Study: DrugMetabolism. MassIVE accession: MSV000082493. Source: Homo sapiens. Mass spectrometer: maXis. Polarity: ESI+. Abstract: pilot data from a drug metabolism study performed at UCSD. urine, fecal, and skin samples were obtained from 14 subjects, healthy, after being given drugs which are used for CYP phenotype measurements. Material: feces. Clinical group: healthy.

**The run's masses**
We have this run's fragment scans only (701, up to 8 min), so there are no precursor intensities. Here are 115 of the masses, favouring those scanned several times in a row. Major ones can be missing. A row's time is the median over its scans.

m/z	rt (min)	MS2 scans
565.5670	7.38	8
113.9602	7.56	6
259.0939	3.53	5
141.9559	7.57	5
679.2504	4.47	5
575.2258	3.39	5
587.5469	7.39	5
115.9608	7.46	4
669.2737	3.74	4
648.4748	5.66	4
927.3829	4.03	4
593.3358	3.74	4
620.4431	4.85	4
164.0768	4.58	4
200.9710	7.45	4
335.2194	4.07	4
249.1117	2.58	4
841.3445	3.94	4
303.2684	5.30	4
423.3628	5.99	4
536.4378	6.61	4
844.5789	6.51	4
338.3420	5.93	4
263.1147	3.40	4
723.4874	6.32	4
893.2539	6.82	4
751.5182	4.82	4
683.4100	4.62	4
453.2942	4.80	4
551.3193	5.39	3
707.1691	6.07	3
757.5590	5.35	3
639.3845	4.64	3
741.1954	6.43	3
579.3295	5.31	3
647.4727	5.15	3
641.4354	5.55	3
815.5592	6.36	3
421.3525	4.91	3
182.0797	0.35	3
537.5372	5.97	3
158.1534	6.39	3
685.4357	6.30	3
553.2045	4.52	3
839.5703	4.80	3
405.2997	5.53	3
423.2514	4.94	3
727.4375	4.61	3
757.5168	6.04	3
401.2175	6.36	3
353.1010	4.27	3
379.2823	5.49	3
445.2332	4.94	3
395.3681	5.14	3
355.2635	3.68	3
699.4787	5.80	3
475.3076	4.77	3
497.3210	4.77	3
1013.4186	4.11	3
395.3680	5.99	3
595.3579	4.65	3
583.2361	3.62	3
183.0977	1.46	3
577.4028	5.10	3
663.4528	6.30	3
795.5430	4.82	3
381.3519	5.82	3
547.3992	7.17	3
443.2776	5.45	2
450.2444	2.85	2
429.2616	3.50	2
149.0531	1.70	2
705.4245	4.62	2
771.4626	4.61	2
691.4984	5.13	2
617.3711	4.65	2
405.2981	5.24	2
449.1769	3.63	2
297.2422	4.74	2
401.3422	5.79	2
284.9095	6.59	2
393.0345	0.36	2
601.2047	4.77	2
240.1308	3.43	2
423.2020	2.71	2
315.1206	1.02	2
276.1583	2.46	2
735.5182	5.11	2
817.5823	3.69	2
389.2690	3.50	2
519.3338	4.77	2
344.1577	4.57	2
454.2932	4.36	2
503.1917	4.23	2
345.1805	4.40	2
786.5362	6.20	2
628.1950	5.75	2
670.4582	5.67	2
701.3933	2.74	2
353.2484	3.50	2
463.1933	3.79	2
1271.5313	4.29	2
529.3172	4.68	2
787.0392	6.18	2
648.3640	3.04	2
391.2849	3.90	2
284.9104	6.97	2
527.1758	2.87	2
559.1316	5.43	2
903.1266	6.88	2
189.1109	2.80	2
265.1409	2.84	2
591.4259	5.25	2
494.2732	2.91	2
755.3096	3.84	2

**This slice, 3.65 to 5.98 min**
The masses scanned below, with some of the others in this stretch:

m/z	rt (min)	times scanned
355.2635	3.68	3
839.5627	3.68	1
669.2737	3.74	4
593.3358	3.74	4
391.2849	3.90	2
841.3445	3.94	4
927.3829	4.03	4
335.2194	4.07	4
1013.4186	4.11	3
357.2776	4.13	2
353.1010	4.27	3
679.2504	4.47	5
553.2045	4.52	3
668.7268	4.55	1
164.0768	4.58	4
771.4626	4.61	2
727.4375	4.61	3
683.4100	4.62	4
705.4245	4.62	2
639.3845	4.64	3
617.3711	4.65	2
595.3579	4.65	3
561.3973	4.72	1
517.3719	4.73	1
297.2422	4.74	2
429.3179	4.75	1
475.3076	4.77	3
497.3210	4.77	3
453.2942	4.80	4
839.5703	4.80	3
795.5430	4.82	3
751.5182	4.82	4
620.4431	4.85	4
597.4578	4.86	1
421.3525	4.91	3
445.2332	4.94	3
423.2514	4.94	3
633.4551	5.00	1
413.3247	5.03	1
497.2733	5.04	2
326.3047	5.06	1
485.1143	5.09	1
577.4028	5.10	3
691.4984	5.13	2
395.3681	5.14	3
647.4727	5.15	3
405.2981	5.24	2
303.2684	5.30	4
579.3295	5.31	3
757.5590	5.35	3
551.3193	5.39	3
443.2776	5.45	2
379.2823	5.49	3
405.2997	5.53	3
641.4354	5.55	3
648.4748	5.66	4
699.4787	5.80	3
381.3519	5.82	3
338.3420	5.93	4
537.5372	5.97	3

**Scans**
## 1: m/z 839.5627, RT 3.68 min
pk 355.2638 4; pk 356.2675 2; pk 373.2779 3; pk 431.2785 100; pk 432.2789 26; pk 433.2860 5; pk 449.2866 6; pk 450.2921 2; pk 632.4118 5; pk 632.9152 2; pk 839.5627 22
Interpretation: Ion formula C48H80NaO10+; adduct and structure open. Confidence 1.00. Class: Steroids and steroid derivatives.

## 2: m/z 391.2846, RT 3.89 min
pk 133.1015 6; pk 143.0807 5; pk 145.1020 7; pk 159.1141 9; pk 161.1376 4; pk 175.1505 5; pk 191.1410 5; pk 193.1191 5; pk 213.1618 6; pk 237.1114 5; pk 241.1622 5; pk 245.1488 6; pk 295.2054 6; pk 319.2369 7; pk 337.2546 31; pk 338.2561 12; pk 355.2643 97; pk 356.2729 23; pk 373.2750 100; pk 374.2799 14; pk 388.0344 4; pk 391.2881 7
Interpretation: Level 3: C24H38O4 | [M+H]+ | 3a,7k-chenodeoxy-cholic-acid or isomer | CC(CCC(=O)O)C1CCC2C3C(=O)CC4CC(O)CCC4(C)C3CCC12C. Compound class: Lipids and lipid-like molecules > Steroids and steroid derivatives.

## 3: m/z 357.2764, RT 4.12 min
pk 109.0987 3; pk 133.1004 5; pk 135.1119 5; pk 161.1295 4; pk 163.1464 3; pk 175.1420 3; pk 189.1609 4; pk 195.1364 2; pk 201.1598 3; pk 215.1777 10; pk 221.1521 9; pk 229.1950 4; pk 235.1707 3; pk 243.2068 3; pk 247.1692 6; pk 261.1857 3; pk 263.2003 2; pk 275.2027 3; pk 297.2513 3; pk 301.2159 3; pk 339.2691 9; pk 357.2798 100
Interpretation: Ion formula C24H37O2+; adduct and structure open. Confidence 0.98. Class: Steroids and steroid derivatives.

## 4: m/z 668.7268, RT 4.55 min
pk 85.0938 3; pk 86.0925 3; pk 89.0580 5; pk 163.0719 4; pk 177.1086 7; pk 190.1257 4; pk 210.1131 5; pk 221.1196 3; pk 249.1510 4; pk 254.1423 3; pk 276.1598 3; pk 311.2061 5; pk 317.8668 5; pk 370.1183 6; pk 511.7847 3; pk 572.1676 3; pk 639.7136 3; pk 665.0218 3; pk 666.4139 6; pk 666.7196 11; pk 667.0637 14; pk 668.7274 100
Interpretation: Fragments with one fitting formula: 89.0580 C4H9O2+. Possible markers: 89.0580 (polyethylene glycol unit).

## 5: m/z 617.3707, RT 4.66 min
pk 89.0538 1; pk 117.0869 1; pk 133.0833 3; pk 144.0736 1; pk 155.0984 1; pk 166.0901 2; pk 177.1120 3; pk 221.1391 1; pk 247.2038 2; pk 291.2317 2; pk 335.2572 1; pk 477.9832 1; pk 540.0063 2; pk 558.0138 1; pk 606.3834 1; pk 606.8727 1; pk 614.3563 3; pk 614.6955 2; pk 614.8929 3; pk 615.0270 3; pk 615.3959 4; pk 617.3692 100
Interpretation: Ion formula probably C28H57O14+. This scan alone may not settle the call.

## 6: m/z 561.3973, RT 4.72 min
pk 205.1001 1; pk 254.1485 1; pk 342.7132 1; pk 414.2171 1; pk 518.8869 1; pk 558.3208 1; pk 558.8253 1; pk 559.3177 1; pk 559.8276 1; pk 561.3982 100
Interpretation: Ion formula probably C28H58NaO9+. This scan alone may not settle the call.

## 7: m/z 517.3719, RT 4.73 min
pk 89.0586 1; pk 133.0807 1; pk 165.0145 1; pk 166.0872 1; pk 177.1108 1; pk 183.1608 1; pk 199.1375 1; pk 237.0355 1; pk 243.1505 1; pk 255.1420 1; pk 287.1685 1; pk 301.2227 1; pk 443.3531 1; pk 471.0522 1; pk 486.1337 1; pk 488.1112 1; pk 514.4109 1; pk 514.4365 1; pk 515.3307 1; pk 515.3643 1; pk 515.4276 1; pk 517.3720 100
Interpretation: Ion formula probably C26H54NaO8+. This scan alone may not settle the call.

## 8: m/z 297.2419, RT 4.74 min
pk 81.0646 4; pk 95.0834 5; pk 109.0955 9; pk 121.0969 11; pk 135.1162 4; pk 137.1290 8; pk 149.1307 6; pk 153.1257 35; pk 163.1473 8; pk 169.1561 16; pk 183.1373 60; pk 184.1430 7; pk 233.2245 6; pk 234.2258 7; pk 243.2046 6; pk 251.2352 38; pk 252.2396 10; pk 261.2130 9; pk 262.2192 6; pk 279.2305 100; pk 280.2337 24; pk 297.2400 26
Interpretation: Ion C18H33O3+, likely [M+H]+ of C18H32O3; structure open. Confidence 0.83.

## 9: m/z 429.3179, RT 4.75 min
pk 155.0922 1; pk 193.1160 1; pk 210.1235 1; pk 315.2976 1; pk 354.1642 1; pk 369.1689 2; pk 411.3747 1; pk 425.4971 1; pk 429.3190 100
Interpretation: Ion formula C24H45O6+; adduct and structure open. This scan alone may not settle the call.

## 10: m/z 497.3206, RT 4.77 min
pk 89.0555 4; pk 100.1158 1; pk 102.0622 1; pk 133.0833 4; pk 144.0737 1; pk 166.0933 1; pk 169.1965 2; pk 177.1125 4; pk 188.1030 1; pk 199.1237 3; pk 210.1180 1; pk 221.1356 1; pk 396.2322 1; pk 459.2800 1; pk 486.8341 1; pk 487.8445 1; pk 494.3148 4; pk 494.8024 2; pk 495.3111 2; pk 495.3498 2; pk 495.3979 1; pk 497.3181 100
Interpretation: Unknown.

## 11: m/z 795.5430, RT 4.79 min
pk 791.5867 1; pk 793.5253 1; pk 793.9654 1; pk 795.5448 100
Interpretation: Ion formula probably C39H80NaO14+. This ion alone may not settle the call.

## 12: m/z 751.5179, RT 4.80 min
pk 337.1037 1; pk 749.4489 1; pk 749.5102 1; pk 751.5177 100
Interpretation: Ion formula C37H76NaO13+; adduct and structure open. This ion alone may not settle the call.

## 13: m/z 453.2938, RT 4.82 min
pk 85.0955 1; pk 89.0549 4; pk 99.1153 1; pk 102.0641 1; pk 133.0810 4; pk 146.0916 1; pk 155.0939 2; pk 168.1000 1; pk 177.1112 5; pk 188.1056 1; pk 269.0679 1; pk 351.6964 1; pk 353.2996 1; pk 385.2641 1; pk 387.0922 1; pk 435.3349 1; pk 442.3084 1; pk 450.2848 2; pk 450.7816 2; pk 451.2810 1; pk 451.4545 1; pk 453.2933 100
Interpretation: Fragments with one fitting formula: 102.0641 C3H8N3O+, 99.1153 C7H15+.

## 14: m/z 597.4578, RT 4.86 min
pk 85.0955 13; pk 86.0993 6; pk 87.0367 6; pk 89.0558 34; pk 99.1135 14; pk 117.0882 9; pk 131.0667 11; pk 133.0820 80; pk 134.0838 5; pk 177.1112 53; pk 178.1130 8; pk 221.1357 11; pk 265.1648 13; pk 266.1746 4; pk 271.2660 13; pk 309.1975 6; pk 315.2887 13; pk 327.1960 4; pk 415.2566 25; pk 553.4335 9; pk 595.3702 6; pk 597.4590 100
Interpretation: Ion C31H65O10+, likely [M+H]+ of C31H64O10; structure open.

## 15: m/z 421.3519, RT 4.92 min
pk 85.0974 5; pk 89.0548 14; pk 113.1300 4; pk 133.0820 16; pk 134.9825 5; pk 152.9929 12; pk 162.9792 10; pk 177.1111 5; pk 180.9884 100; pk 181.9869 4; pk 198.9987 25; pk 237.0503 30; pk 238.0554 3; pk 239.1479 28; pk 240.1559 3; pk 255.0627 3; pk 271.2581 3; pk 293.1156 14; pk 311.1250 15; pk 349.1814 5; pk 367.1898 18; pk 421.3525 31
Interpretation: Ion formula C23H49O6+; adduct and structure open. This scan alone may not settle the call. Some main peaks are unassigned, so the spectrum may be mixed.

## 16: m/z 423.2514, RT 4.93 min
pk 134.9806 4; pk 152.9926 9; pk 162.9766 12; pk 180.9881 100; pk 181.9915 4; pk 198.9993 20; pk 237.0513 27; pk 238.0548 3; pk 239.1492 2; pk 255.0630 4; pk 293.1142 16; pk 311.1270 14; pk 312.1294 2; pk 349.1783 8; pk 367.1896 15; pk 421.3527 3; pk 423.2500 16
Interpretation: Likely dibutyl 2-dibutoxyphosphorylbutanedioate, CCCCOC(=O)CC(C(=O)OCCCC)P(=O)(OCCCC)OCCCC (C20H39O7P, [M+H]+). Confidence 0.76.
Candidates for C20H39O7P [M+H]+, with the chance of each:
  dibutyl 2-dibutoxyphosphorylbutanedioate, CCCCOC(=O)CC(C(=O)OCCCC)P(=O)(OCCCC)OCCCC 0.76
  other 0.24

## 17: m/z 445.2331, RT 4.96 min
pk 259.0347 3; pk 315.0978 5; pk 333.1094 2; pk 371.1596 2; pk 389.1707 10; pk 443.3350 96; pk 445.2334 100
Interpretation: Appears at about the same time as scan 16, and the two masses fit one molecule, C20H39O7P, as [M+H]+ there and [M+Na]+ here. That would make the ion C20H39NaO7P+.

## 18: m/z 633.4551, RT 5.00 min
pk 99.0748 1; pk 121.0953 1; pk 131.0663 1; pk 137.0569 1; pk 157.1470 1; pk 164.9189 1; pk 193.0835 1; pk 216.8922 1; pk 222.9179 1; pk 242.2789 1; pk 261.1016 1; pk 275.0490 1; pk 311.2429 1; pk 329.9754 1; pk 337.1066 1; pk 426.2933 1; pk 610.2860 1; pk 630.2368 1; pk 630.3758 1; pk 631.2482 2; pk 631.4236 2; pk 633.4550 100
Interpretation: Ion formula probably C32H66NaO10+. This ion alone may not settle the call.

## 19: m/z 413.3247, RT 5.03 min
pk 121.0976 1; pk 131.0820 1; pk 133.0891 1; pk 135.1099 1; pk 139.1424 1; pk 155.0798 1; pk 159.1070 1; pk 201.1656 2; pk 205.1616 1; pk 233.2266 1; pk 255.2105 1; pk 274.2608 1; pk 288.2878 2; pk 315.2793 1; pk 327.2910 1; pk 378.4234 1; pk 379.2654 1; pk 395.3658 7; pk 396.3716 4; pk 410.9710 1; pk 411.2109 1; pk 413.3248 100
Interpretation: Ion formula probably C22H46NaO5+. This ion alone may not settle the call.

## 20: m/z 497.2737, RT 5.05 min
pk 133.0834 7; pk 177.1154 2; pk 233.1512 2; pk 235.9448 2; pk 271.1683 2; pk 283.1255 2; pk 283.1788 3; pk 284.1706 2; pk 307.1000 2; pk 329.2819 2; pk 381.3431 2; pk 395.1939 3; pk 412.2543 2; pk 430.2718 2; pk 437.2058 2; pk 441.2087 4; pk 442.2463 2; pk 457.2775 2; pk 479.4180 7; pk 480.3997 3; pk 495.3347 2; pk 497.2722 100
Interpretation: Ion formula C24H42NaO9+; adduct and structure open. This ion alone may not settle the call.

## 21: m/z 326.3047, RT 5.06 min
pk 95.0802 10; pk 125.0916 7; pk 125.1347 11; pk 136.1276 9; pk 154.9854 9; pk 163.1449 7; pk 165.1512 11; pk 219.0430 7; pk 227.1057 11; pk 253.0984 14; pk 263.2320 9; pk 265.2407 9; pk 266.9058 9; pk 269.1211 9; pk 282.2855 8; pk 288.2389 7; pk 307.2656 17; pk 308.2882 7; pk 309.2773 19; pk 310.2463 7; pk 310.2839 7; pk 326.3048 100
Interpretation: Ion formula C20H40NO2+; adduct and structure open.

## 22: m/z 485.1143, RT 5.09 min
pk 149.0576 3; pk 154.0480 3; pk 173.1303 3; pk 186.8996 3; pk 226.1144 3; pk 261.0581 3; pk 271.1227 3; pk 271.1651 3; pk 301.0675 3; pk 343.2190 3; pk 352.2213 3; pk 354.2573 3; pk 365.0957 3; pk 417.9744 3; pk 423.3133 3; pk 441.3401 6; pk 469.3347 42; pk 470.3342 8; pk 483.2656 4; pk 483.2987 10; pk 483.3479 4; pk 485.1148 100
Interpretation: Ion formula probably C23H21F3N2NaO3S+. This ion alone may not settle the call.

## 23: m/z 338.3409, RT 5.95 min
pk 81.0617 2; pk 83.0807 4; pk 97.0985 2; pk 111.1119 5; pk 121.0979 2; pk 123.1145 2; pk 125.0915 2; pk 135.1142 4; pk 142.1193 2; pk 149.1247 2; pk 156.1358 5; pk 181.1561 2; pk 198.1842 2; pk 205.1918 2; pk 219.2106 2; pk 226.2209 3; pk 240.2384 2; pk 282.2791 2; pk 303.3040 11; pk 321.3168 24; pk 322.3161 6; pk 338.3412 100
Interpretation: Ion formula C22H44NO+; adduct and structure open. Confidence 0.99. Class: Fatty Acyls.

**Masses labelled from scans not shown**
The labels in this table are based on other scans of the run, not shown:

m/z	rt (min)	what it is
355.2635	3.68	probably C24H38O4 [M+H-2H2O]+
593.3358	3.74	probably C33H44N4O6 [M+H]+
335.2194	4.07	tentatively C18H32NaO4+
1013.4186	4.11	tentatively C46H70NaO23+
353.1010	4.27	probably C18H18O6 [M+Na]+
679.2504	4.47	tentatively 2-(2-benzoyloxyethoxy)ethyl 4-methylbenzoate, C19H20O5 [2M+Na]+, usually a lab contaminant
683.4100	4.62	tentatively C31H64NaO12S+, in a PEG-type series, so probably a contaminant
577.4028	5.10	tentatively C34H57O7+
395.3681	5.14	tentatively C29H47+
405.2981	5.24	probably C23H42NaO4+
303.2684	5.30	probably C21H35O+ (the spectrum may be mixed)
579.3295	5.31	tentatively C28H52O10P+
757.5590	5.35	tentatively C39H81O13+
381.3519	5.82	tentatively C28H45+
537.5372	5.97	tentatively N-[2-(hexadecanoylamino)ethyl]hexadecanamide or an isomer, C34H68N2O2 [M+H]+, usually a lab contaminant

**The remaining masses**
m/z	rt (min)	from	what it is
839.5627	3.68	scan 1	C48H80NaO10+
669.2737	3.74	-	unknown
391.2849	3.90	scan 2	tentatively 3a,7k-chenodeoxy-cholic-acid or an isomer, C24H38O4 [M+H]+
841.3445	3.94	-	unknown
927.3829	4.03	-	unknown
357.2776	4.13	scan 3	C24H37O2+
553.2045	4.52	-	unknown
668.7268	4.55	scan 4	unknown
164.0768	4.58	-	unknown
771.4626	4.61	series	likely an ethoxylated polymer, one of a series 44.026 Da apart in neutral mass
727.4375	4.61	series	likely an ethoxylated polymer, one of a series 44.026 Da apart in neutral mass
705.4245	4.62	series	likely an ethoxylated polymer, one of a series 44.026 Da apart in neutral mass
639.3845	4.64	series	likely an ethoxylated polymer, one of a series 44.026 Da apart in neutral mass
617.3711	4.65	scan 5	tentatively C28H57O14+, in a PEG-type series, so probably a contaminant
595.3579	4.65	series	likely an ethoxylated polymer, one of a series 44.026 Da apart in neutral mass
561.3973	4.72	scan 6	tentatively C28H58NaO9+
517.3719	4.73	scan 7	tentatively C26H54NaO8+
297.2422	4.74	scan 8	probably C18H32O3 [M+H]+
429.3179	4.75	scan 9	probably C24H45O6+
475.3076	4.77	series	likely an ethoxylated polymer, one of a series 44.026 Da apart in neutral mass
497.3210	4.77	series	likely an ethoxylated polymer, one of a series 44.026 Da apart in neutral mass
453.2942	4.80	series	likely an ethoxylated polymer, one of a series 44.026 Da apart in neutral mass
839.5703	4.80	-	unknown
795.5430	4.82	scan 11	tentatively C39H80NaO14+
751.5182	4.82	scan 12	probably C37H76NaO13+
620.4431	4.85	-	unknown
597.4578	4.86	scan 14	probably C31H64O10 [M+H]+
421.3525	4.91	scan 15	probably C23H49O6+ (the spectrum may be mixed)
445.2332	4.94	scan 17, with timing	probably [M+Na]+ of the molecule that gives 423.2514 (likely dibutyl 2-dibutoxyphosphorylbutanedioate), usually a lab contaminant
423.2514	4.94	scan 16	likely dibutyl 2-dibutoxyphosphorylbutanedioate, C20H39O7P [M+H]+, usually a lab contaminant
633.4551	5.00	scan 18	tentatively C32H66NaO10+
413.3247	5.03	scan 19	tentatively C22H46NaO5+
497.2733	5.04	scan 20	probably C24H42NaO9+
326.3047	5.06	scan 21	probably C20H40NO2+
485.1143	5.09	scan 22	tentatively C23H21F3N2NaO3S+
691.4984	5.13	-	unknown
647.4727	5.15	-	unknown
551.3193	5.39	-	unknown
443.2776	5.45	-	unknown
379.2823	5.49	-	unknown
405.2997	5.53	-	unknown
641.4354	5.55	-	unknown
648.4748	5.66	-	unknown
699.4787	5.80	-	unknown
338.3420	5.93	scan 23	C22H44NO+

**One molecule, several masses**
- At 4.94 min, 2 masses probably come from one molecule, likely dibutyl 2-dibutoxyphosphorylbutanedioate (C20H39O7P), usually a lab contaminant: 423.2514 [M+H]+ and 445.2332 [M+Na]+.